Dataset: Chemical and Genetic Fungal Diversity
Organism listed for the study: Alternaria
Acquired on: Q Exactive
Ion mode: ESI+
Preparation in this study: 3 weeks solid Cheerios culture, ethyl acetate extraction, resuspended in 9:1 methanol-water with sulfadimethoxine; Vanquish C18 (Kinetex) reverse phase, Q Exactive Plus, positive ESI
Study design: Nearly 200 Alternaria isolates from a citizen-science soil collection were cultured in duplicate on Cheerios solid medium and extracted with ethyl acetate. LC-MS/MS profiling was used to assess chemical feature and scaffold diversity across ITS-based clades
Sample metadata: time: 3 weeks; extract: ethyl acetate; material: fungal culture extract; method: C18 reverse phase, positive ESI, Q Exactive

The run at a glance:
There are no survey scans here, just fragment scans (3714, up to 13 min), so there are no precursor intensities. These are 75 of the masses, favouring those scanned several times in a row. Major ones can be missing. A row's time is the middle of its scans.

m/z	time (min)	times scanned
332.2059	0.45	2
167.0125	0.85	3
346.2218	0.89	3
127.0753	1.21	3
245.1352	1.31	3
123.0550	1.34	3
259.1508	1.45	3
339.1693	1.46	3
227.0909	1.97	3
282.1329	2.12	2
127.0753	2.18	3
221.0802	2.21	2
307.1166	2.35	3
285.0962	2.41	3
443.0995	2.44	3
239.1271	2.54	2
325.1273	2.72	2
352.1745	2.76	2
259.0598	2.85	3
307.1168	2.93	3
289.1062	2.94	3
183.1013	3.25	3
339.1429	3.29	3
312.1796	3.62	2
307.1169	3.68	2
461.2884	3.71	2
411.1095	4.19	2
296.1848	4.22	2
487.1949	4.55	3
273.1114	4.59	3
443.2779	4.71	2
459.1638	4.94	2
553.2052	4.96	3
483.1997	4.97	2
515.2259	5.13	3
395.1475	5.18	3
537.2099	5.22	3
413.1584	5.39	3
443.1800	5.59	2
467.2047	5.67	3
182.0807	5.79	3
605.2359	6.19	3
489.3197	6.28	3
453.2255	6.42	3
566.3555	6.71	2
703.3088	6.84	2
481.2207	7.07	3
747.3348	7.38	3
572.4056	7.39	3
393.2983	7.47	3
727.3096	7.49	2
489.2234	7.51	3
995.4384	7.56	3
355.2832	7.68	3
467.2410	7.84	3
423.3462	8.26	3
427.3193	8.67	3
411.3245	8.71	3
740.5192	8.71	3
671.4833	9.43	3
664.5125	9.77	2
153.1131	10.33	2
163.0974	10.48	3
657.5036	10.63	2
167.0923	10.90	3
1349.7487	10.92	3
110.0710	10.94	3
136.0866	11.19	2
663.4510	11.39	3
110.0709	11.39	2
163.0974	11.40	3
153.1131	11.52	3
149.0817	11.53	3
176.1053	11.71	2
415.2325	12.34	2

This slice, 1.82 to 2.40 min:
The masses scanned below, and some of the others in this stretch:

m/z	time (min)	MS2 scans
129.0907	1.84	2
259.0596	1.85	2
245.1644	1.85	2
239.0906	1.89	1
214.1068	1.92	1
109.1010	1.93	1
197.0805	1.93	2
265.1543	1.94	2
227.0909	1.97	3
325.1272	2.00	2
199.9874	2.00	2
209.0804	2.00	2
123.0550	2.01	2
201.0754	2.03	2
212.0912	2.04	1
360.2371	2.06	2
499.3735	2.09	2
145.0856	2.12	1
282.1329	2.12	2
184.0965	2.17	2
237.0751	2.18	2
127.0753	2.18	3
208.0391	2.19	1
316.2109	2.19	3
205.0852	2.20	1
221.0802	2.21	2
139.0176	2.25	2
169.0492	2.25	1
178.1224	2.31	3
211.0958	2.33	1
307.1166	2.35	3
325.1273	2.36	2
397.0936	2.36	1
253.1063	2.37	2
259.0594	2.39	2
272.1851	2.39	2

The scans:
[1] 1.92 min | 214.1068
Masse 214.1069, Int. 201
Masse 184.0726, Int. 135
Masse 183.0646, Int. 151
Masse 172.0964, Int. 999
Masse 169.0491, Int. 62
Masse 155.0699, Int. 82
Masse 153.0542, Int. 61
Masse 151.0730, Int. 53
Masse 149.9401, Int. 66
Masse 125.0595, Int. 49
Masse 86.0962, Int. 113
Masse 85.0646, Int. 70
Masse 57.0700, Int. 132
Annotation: The ion is C10H16NO4+.
Peak assignments:
  m/z 214.1069 C10H16NO4+ (precursor)
  m/z 183.0646 C9H11O4+ (CH5N lost)
  m/z 172.0964 C8H14NO3+ (C2H2O lost)
  m/z 169.0491 C8H9O4+ (C2H7N lost)
  m/z 155.0699 C8H11O3+ (C2H5NO lost)
  m/z 153.0542 C8H9O3+ (C2H7NO lost)
  m/z 125.0595 C7H9O2+ (C3H7NO2 lost)
  m/z 86.0962 C5H12N+
  m/z 85.0646 C5H9O+
  m/z 57.0700 C4H9+

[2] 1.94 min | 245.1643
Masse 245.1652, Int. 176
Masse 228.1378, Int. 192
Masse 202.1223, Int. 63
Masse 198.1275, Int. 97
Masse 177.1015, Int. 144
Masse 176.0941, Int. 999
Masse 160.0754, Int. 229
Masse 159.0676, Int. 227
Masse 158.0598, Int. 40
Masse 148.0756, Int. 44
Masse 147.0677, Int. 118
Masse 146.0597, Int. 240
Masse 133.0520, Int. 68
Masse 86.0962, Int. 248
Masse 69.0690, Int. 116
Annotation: Tentative composition C15H21N2O+.
Peak assignments:
  m/z 245.1652 C15H21N2O+ (precursor)
  m/z 228.1378 C15H18NO+ (NH3 lost)
  m/z 202.1223 C13H16NO+ (C2H5N lost)
  m/z 198.1275 C14H16N+ (CH5NO lost)
  m/z 177.1015 C10H13N2O+ (C5H8 lost)
  m/z 176.0941 C10H12N2O+•
  m/z 160.0754 C10H10NO+ (C5H11N lost)
  m/z 159.0676 C10H9NO+•
  m/z 158.0598 C10H8NO+ (C5H13N lost)
  m/z 148.0756 C9H10NO+ (C6H11N lost)
  m/z 147.0677 C9H9NO+•
  m/z 146.0597 C9H8NO+ (C6H13N lost)
  m/z 86.0962 C5H12N+
  m/z 69.0690 C5H9+

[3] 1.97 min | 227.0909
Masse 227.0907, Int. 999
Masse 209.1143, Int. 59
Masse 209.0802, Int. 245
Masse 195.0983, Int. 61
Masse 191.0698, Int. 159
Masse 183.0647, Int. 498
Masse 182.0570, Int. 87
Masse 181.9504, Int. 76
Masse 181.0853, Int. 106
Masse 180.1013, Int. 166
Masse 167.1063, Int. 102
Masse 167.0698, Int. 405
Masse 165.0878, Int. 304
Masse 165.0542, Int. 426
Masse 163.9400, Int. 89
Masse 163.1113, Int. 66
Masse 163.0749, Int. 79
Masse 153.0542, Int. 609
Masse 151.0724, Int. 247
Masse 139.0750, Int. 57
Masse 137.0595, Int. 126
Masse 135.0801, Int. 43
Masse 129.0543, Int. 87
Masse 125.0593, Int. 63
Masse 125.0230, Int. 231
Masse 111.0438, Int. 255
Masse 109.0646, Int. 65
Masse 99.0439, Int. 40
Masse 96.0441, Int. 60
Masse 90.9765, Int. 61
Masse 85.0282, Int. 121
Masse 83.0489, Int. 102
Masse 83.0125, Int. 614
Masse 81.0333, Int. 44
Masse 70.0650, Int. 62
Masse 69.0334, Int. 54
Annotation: Ion C11H15O5+; neutral C11H14O5, RDBE 5; structure open.
Peak assignments:
  m/z 227.0907 C11H15O5+ (precursor)
  m/z 209.0802 C11H13O4+ (H2O lost)
  m/z 191.0698 C11H11O3+ (2 H2O lost)
  m/z 183.0647 C9H11O4+ (C2H4O lost)
  m/z 182.0570 C9H10O4+•
  m/z 181.0853 C10H13O3+ (CH2O2 lost)
  m/z 167.0698 C9H11O3+ (C2H4O2 lost)
  m/z 165.0542 C9H9O3+ (C2H6O2 lost)
  m/z 163.0749 C10H11O2+ (CH2O2 + H2O lost)
  m/z 153.0542 C8H9O3+ (C3H6O2 lost)
  m/z 139.0750 C8H11O2+ (C3H4O3 lost)
  m/z 137.0595 C8H9O2+ (C3H6O3 lost)
  m/z 135.0801 C9H11O+ (C2H4O4 lost)
  m/z 129.0543 C6H9O3+ (C5H6O2 lost)
  m/z 125.0593 C7H9O2+
  m/z 125.0230 C6H5O3+
  m/z 111.0438 C6H7O2+
  m/z 109.0646 C7H9O+
  m/z 99.0439 C5H7O2+
  m/z 85.0282 C4H5O2+
  m/z 83.0489 C5H7O+
  m/z 83.0125 C4H3O2+
  m/z 81.0333 C5H5O+
  m/z 69.0334 C4H5O+

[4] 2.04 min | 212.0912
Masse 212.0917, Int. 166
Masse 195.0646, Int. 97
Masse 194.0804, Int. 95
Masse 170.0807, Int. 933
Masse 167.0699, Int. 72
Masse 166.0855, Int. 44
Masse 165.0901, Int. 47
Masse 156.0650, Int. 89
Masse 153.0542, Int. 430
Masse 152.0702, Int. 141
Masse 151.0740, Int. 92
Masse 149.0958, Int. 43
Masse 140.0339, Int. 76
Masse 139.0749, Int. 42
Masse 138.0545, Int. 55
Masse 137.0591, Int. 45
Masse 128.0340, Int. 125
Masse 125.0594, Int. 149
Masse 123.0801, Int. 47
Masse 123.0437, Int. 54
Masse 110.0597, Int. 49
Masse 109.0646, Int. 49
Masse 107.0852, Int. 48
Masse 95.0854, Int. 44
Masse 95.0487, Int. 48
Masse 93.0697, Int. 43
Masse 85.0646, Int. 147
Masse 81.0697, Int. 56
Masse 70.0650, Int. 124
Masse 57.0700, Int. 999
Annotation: The ion is C10H14NO4+.
Peak assignments:
  m/z 212.0917 C10H14NO4+ (precursor)
  m/z 195.0646 C10H11O4+ (NH3 lost)
  m/z 194.0804 C10H12NO3+ (H2O lost)
  m/z 170.0807 C8H12NO3+ (C2H2O lost)
  m/z 167.0699 C9H11O3+ (CH3NO lost)
  m/z 166.0855 C9H12NO2+ (CH2O2 lost)
  m/z 156.0650 C7H10NO3+ (C3H4O lost)
  m/z 153.0542 C8H9O3+ (C2H5NO lost)
  m/z 152.0702 C8H10NO2+ (C2H4O2 lost)
  m/z 151.0740 C9H11O2+ (CH3NO2 lost)
  m/z 140.0339 C6H6NO3+ (C4H8O lost)
  m/z 139.0749 C8H11O2+ (C2H3NO2 lost)
  m/z 138.0545 C7H8NO2+ (C3H6O2 lost)
  m/z 137.0591 C8H9O2+ (C2H5NO2 lost)
  m/z 128.0340 C5H6NO3+ (C5H8O lost)
  m/z 125.0594 C7H9O2+ (C3H5NO2 lost)
  m/z 123.0801 C8H11O+ (C2H3NO3 lost)
  m/z 123.0437 C7H7O2+ (C3H7NO2 lost)
  m/z 110.0597 C6H8NO+
  m/z 109.0646 C7H9O+
  m/z 107.0852 C8H11+
  m/z 95.0854 C7H11+
  m/z 95.0487 C6H7O+
  m/z 93.0697 C7H9+
  m/z 85.0646 C5H9O+
  m/z 81.0697 C6H9+
  m/z 70.0650 C4H8N+
  m/z 57.0700 C4H9+

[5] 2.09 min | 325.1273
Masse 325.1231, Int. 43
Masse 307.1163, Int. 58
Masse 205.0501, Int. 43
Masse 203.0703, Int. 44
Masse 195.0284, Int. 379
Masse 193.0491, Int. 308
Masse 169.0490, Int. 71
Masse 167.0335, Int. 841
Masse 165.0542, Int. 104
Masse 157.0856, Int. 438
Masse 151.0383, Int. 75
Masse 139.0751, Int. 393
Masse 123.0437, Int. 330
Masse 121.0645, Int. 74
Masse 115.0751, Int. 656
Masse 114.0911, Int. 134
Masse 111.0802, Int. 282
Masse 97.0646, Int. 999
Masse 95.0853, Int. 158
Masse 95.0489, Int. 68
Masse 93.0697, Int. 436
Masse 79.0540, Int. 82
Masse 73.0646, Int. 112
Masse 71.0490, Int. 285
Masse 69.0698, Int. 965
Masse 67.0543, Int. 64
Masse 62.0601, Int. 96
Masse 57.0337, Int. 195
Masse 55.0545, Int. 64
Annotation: Likely formula C16H20O7 ([M+H]+, ion C16H21O7+).
Peak assignments:
  m/z 307.1163 C16H19O6+ (H2O lost)
  m/z 203.0703 C12H11O3+
  m/z 195.0284 C9H7O5+
  m/z 193.0491 C10H9O4+
  m/z 169.0490 C8H9O4+
  m/z 167.0335 C8H7O4+
  m/z 165.0542 C9H9O3+
  m/z 157.0856 C8H13O3+
  m/z 151.0383 C8H7O3+
  m/z 139.0751 C8H11O2+
  m/z 123.0437 C7H7O2+
  m/z 121.0645 C8H9O+
  m/z 115.0751 C6H11O2+
  m/z 111.0802 C7H11O+
  m/z 97.0646 C6H9O+
  m/z 95.0853 C7H11+
  m/z 95.0489 C6H7O+
  m/z 93.0697 C7H9+
  m/z 79.0540 C6H7+
  m/z 73.0646 C4H9O+
  m/z 71.0490 C4H7O+
  m/z 69.0698 C5H9+
  m/z 67.0543 C5H7+
  m/z 57.0337 C3H5O+
  m/z 55.0545 C4H7+
Structure candidates for C16H20O7 [M+H]+, most likely first:
  13% CC1CCC(O)C(O)CC(=O)c2c(O)cc(O)cc2CC(=O)O1
  4% CC(O)CC1CC(O)CC(=O)c2c(O)cc(O)cc2CC(=O)O1 (in silico)
  83% something else

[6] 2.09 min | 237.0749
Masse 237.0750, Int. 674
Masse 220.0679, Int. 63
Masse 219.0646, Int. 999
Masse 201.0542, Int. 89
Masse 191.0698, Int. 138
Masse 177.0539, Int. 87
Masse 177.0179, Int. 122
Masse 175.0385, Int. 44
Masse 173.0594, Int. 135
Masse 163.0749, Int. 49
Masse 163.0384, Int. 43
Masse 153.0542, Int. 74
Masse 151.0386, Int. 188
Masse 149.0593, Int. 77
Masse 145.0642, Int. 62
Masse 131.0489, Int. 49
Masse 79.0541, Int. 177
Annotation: The ion is C12H13O5+.
Peak assignments:
  m/z 237.0750 C12H13O5+ (precursor)
  m/z 219.0646 C12H11O4+ (H2O lost)
  m/z 201.0542 C12H9O3+ (2 H2O lost)
  m/z 191.0698 C11H11O3+ (CH2O2 lost)
  m/z 177.0539 C10H9O3+ (C2H4O2 lost)
  m/z 177.0179 C9H5O4+ (C3H8O lost)
  m/z 175.0385 C10H7O3+ (C2H6O2 lost)
  m/z 173.0594 C11H9O2+ (CH2O2 + H2O lost)
  m/z 163.0749 C10H11O2+ (C2H2O3 lost)
  m/z 163.0384 C9H7O3+ (C3H6O2 lost)
  m/z 153.0542 C8H9O3+ (C4H4O2 lost)
  m/z 151.0386 C8H7O3+ (C4H6O2 lost)
  m/z 149.0593 C9H9O2+ (C3H4O3 lost)
  m/z 145.0642 C10H9O+ (C2H4O4 lost)
  m/z 131.0489 C9H7O+
  m/z 79.0541 C6H7+

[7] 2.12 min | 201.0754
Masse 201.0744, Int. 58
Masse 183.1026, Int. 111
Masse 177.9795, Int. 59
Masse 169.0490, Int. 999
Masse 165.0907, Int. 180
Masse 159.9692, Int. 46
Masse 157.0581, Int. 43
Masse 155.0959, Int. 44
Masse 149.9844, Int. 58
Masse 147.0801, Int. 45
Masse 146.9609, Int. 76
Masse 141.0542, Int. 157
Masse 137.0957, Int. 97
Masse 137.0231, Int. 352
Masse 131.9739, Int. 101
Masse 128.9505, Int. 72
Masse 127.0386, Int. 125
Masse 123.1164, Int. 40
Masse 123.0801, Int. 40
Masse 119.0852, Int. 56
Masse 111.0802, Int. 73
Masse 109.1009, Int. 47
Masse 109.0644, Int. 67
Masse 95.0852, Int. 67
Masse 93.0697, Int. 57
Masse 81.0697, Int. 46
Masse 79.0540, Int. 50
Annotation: Likely formula C9H12O5 ([M+H]+, ion C9H13O5+).
Peak assignments:
  m/z 201.0744 C9H13O5+ (precursor)
  m/z 169.0490 C8H9O4+ (CH4O lost)
  m/z 141.0542 C7H9O3+ (C2H4O2 lost)
  m/z 137.0231 C7H5O3+
  m/z 127.0386 C6H7O3+ (C3H6O2 lost)
  m/z 123.0801 C8H11O+ (CH2O4 lost)
  m/z 111.0802 C7H11O+ (C2H2O4 lost)
  m/z 109.0644 C7H9O+ (C2H4O4 lost)
  m/z 95.0852 C7H11+
  m/z 93.0697 C7H9+
  m/z 81.0697 C6H9+
  m/z 79.0540 C6H7+

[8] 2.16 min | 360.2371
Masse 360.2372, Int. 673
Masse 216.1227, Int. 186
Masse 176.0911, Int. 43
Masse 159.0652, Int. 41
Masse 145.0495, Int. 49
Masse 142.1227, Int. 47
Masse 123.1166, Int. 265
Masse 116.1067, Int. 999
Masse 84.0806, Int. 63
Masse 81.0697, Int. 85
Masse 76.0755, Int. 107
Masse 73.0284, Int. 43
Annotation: Likely formula C18H33NO6 ([M+H]+, ion C18H34NO6+).
Peak assignments:
  m/z 360.2372 C18H34NO6+ (precursor)
  m/z 216.1227 C10H18NO4+
  m/z 176.0911 C7H14NO4+
  m/z 159.0652 C7H11O4+
  m/z 145.0495 C6H9O4+
  m/z 142.1227 C8H16NO+
  m/z 123.1166 C9H15+
  m/z 116.1067 C6H14NO+
  m/z 84.0806 C5H10N+
  m/z 81.0697 C6H9+
  m/z 76.0755 C3H10NO+
  m/z 73.0284 C3H5O2+

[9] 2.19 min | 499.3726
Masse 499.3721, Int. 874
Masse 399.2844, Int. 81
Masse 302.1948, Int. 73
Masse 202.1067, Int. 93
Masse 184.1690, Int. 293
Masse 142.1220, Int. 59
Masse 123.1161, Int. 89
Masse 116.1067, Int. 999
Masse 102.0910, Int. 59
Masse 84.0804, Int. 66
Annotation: Likely formula C27H50N2O6 ([M+H]+, ion C27H51N2O6+).
Peak assignments:
  m/z 499.3721 C27H51N2O6+ (precursor)
  m/z 399.2844 C21H39N2O5+
  m/z 302.1948 C15H28NO5+
  m/z 202.1067 C9H16NO4+
  m/z 184.1690 C11H22NO+
  m/z 142.1220 C8H16NO+
  m/z 123.1161 C9H15+
  m/z 116.1067 C6H14NO+
  m/z 102.0910 C5H12NO+
  m/z 84.0804 C5H10N+

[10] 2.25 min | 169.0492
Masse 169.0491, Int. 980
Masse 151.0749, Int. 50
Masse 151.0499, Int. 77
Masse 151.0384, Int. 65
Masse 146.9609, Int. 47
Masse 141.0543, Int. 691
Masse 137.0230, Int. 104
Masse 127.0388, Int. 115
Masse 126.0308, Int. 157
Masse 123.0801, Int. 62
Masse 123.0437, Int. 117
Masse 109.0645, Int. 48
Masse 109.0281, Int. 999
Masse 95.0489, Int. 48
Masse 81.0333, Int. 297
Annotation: The ion is C8H9O4+.
Peak assignments:
  m/z 169.0491 C8H9O4+ (precursor)
  m/z 151.0384 C8H7O3+ (H2O lost)
  m/z 141.0543 C7H9O3+ (CO lost)
  m/z 137.0230 C7H5O3+ (CH4O lost)
  m/z 127.0388 C6H7O3+ (C2H2O lost)
  m/z 126.0308 C6H6O3+•
  m/z 123.0437 C7H7O2+ (CH2O2 lost)
  m/z 109.0281 C6H5O2+ (C2H4O2 lost)
  m/z 95.0489 C6H7O+ (C2H2O3 lost)
  m/z 81.0333 C5H5O+ (C3H4O3 lost)

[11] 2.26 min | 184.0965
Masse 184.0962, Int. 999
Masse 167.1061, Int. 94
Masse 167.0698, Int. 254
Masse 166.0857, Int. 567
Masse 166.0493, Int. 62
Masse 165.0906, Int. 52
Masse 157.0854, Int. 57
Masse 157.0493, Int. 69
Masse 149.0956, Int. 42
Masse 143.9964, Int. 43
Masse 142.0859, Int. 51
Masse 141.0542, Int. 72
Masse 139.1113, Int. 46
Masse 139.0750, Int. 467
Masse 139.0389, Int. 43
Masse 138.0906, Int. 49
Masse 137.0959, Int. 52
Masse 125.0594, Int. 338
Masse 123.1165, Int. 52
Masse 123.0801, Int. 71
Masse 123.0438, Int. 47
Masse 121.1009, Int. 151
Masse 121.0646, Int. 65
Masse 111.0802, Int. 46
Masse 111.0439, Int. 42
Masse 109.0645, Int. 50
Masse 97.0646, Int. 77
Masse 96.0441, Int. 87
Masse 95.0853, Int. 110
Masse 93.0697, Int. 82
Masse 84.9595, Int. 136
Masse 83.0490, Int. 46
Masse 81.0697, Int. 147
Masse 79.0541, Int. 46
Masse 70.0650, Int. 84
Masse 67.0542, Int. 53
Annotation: Likely formula C9H13NO3 ([M+H]+, ion C9H14NO3+).
Peak assignments:
  m/z 184.0962 C9H14NO3+ (precursor)
  m/z 167.0698 C9H11O3+ (NH3 lost)
  m/z 166.0857 C9H12NO2+ (H2O lost)
  m/z 157.0854 C8H13O3+ (HCN lost)
  m/z 142.0859 C7H12NO2+ (C2H2O lost)
  m/z 141.0542 C7H9O3+ (C2H5N lost)
  m/z 139.0750 C8H11O2+ (CH3NO lost)
  m/z 139.0389 C7H7O3+ (C2H7N lost)
  m/z 138.0906 C8H12NO+ (CH2O2 lost)
  m/z 125.0594 C7H9O2+ (C2H5NO lost)
  m/z 123.0801 C8H11O+ (CH3NO2 lost)
  m/z 123.0438 C7H7O2+ (C2H7NO lost)
  m/z 121.0646 C8H9O+ (CH5NO2 lost)
  m/z 111.0802 C7H11O+ (C2H3NO2 lost)
  m/z 111.0439 C6H7O2+ (C3H7NO lost)
  m/z 109.0645 C7H9O+ (C2H5NO2 lost)
  m/z 97.0646 C6H9O+ (C3H5NO2 lost)
  m/z 96.0441 C5H6NO+ (C4H8O2 lost)
  m/z 95.0853 C7H11+ (C2H3NO3 lost)
  m/z 93.0697 C7H9+ (C2H5NO3 lost)
  m/z 83.0490 C5H7O+
  m/z 81.0697 C6H9+
  m/z 79.0541 C6H7+
  m/z 70.0650 C4H8N+
  m/z 67.0542 C5H7+
Structure candidates for C9H13NO3 [M+H]+, most likely first:
  19% 3-Aipta, CC(=O)C1=C(O)C(C(C)C)NC1=O
  81% something else

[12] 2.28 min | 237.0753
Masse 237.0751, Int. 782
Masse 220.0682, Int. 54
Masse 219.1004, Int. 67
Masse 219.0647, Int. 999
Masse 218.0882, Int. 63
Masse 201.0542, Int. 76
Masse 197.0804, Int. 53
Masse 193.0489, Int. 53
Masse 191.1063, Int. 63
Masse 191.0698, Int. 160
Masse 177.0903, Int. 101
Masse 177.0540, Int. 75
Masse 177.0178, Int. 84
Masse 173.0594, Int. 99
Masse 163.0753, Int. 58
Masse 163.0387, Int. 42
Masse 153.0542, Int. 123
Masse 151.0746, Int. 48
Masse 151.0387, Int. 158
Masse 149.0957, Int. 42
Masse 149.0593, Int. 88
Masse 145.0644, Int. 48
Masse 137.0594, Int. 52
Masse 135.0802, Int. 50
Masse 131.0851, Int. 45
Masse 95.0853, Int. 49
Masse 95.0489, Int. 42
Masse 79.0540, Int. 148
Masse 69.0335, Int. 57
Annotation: The ion is C12H13O5+.
Peak assignments:
  m/z 237.0751 C12H13O5+ (precursor)
  m/z 219.0647 C12H11O4+ (H2O lost)
  m/z 201.0542 C12H9O3+ (2 H2O lost)
  m/z 193.0489 C10H9O4+ (C2H4O lost)
  m/z 191.0698 C11H11O3+ (CH2O2 lost)
  m/z 177.0540 C10H9O3+ (C2H4O2 lost)
  m/z 177.0178 C9H5O4+ (C3H8O lost)
  m/z 173.0594 C11H9O2+ (CH2O2 + H2O lost)
  m/z 163.0753 C10H11O2+ (C2H2O3 lost)
  m/z 163.0387 C9H7O3+ (C3H6O2 lost)
  m/z 153.0542 C8H9O3+ (C4H4O2 lost)
  m/z 151.0746 C9H11O2+ (C3H2O3 lost)
  m/z 151.0387 C8H7O3+ (C4H6O2 lost)
  m/z 149.0957 C10H13O+ (C2O4 lost)
  m/z 149.0593 C9H9O2+ (C3H4O3 lost)
  m/z 145.0644 C10H9O+ (C2H4O4 lost)
  m/z 137.0594 C8H9O2+
  m/z 135.0802 C9H11O+
  m/z 131.0851 C10H11+
  m/z 95.0489 C6H7O+
  m/z 79.0540 C6H7+
  m/z 69.0335 C4H5O+

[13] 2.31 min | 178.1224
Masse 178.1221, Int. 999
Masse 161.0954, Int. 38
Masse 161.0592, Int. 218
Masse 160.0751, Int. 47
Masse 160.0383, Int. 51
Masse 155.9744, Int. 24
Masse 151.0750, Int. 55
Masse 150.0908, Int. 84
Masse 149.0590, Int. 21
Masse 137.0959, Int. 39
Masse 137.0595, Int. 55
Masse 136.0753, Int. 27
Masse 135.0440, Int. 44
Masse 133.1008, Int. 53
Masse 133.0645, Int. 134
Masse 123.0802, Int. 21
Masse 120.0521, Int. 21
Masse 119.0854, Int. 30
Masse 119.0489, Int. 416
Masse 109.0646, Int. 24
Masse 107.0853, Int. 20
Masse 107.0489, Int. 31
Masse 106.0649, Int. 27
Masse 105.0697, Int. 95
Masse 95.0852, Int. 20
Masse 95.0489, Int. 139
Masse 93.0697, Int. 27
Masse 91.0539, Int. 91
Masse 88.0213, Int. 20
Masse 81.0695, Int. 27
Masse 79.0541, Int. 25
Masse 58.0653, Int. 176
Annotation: The ion is C11H16NO+.
Peak assignments:
  m/z 178.1221 C11H16NO+ (precursor)
  m/z 161.0954 C11H13O+ (NH3 lost)
  m/z 150.0908 C9H12NO+ (C2H4 lost)
  m/z 137.0959 C9H13O+ (C2H3N lost)
  m/z 136.0753 C8H10NO+ (C3H6 lost)
  m/z 133.1008 C10H13+ (CH3NO lost)
  m/z 133.0645 C9H9O+ (C2H7N lost)
  m/z 123.0802 C8H11O+ (C3H5N lost)
  m/z 119.0854 C9H11+ (C2H5NO lost)
  m/z 119.0489 C8H7O+ (C3H9N lost)
  m/z 109.0646 C7H9O+ (C4H7N lost)
  m/z 107.0853 C8H11+ (C3H5NO lost)
  m/z 107.0489 C7H7O+ (C4H9N lost)
  m/z 106.0649 C7H8N+ (C4H8O lost)
  m/z 105.0697 C8H9+ (C3H7NO lost)
  m/z 95.0852 C7H11+ (C4H5NO lost)
  m/z 95.0489 C6H7O+ (C5H9N lost)
  m/z 93.0697 C7H9+ (C4H7NO lost)
  m/z 91.0539 C7H7+ (C4H9NO lost)
  m/z 81.0695 C6H9+ (C5H7NO lost)
  m/z 79.0541 C6H7+ (C5H9NO lost)
  m/z 58.0653 C3H8N+
Structure candidates for C11H16NO [M]+, most likely first:
  25% (2-formylphenyl)methyl-trimethylazanium, C[N+](C)(C)Cc1ccccc1C=O
  4% trimethyl(phenacyl)azanium, C[N+](C)(C)CC(=O)c1ccccc1
  3% (3-formylphenyl)methyl-trimethylazanium, C[N+](C)(C)Cc1cccc(C=O)c1
  68% something else

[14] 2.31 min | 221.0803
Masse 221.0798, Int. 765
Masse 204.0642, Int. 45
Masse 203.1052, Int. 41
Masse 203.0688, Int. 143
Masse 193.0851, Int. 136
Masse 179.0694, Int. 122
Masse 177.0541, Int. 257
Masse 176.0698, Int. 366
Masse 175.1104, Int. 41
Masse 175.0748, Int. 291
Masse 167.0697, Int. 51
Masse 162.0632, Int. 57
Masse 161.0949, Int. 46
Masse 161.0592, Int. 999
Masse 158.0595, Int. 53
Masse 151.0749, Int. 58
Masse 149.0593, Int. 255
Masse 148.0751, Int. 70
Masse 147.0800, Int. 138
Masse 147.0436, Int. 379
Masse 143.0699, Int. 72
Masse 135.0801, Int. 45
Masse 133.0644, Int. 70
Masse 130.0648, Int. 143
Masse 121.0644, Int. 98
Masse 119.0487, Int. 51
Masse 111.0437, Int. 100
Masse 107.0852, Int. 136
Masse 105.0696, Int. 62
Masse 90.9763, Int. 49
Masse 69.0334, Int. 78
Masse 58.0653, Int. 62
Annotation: The ion is C12H13O4+.
Peak assignments:
  m/z 221.0798 C12H13O4+ (precursor)
  m/z 203.0688 C12H11O3+ (H2O lost)
  m/z 193.0851 C11H13O3+ (CO lost)
  m/z 179.0694 C10H11O3+ (C2H2O lost)
  m/z 177.0541 C10H9O3+ (C2H4O lost)
  m/z 175.0748 C11H11O2+ (CH2O2 lost)
  m/z 167.0697 C9H11O3+ (C3H2O lost)
  m/z 161.0592 C10H9O2+ (C2H4O2 lost)
  m/z 151.0749 C9H11O2+ (C3H2O2 lost)
  m/z 149.0593 C9H9O2+ (C3H4O2 lost)
  m/z 147.0800 C10H11O+ (C2H2O3 lost)
  m/z 147.0436 C9H7O2+ (C3H6O2 lost)
  m/z 135.0801 C9H11O+ (C3H2O3 lost)
  m/z 133.0644 C9H9O+ (C3H4O3 lost)
  m/z 121.0644 C8H9O+
  m/z 119.0487 C8H7O+
  m/z 111.0437 C6H7O2+
  m/z 107.0852 C8H11+
  m/z 105.0696 C8H9+
  m/z 69.0334 C4H5O+

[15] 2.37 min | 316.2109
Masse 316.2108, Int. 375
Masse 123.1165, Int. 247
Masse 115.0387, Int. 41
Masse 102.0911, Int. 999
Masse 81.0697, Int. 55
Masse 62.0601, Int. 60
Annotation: Likely formula C16H29NO5 ([M+H]+, ion C16H30NO5+). Class: Fatty Acyls.
Peak assignments:
  m/z 316.2108 C16H30NO5+ (precursor)
  m/z 123.1165 C9H15+
  m/z 115.0387 C5H7O3+
  m/z 102.0911 C5H12NO+
  m/z 81.0697 C6H9+
  m/z 62.0601 C2H8NO+
Structure candidates for C16H29NO5 [M+H]+, most likely first:
  11% COC(=O)CCC(=O)OCCN1C(C)(C)CC(O)CC1(C)C
  3% CC1(C)CC(OC(=O)CCCC(=O)O)CC(C)(C)N1CCO (in silico)
  3% COC(=O)CCC(=O)OC1CC(C)(C)N(CCO)C(C)(C)C1 (in silico)
  83% something else

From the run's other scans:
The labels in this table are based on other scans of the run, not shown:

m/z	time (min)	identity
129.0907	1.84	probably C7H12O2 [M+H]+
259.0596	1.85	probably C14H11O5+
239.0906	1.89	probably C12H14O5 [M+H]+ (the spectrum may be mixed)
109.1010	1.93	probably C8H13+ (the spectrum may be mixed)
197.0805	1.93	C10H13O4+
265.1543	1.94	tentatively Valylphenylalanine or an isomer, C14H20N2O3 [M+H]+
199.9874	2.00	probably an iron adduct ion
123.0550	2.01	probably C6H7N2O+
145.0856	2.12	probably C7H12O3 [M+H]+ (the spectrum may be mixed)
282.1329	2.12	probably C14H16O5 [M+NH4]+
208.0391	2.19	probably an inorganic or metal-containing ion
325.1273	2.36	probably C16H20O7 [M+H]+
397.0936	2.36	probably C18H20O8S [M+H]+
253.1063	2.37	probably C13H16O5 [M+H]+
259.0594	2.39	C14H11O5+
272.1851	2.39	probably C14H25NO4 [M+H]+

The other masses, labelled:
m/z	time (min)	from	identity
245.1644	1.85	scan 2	tentatively C15H21N2O+
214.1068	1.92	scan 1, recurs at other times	C10H16NO4+ (perhaps background, or a peak's tail)
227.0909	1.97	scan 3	C11H15O5+
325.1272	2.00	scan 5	probably C16H20O7 [M+H]+
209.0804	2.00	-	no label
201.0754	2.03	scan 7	probably C9H12O5 [M+H]+
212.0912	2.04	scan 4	C10H14NO4+
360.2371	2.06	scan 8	probably C18H33NO6 [M+H]+
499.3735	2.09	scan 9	probably C27H50N2O6 [M+H]+
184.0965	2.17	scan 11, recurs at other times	probably C9H13NO3 [M+H]+ (perhaps background, or a peak's tail)
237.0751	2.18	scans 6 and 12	C12H13O5+
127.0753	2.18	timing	probably [M+H-H2O]+ of the molecule that gives 145.0856 (C7H12O3)
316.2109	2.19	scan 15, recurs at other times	probably C16H29NO5 [M+H]+ (perhaps background, or a peak's tail)
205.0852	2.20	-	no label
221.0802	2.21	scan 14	C12H13O4+
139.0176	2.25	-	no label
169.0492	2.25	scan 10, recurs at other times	C8H9O4+ (perhaps background, or a peak's tail)
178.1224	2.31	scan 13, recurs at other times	C11H16NO+ (perhaps background, or a peak's tail)
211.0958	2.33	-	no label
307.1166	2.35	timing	probably [M+H-H2O]+ of the molecule that gives 325.1273 (C16H20O7)

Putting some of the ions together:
- At 2.12 min, 2 masses probably come from one molecule, C7H12O3: 145.0856 [M+H]+ and 127.0753 [M+H-H2O]+.
- At 2.36 min, 2 masses probably come from one molecule, C16H20O7: 325.1273 [M+H]+ and 307.1166 [M+H-H2O]+.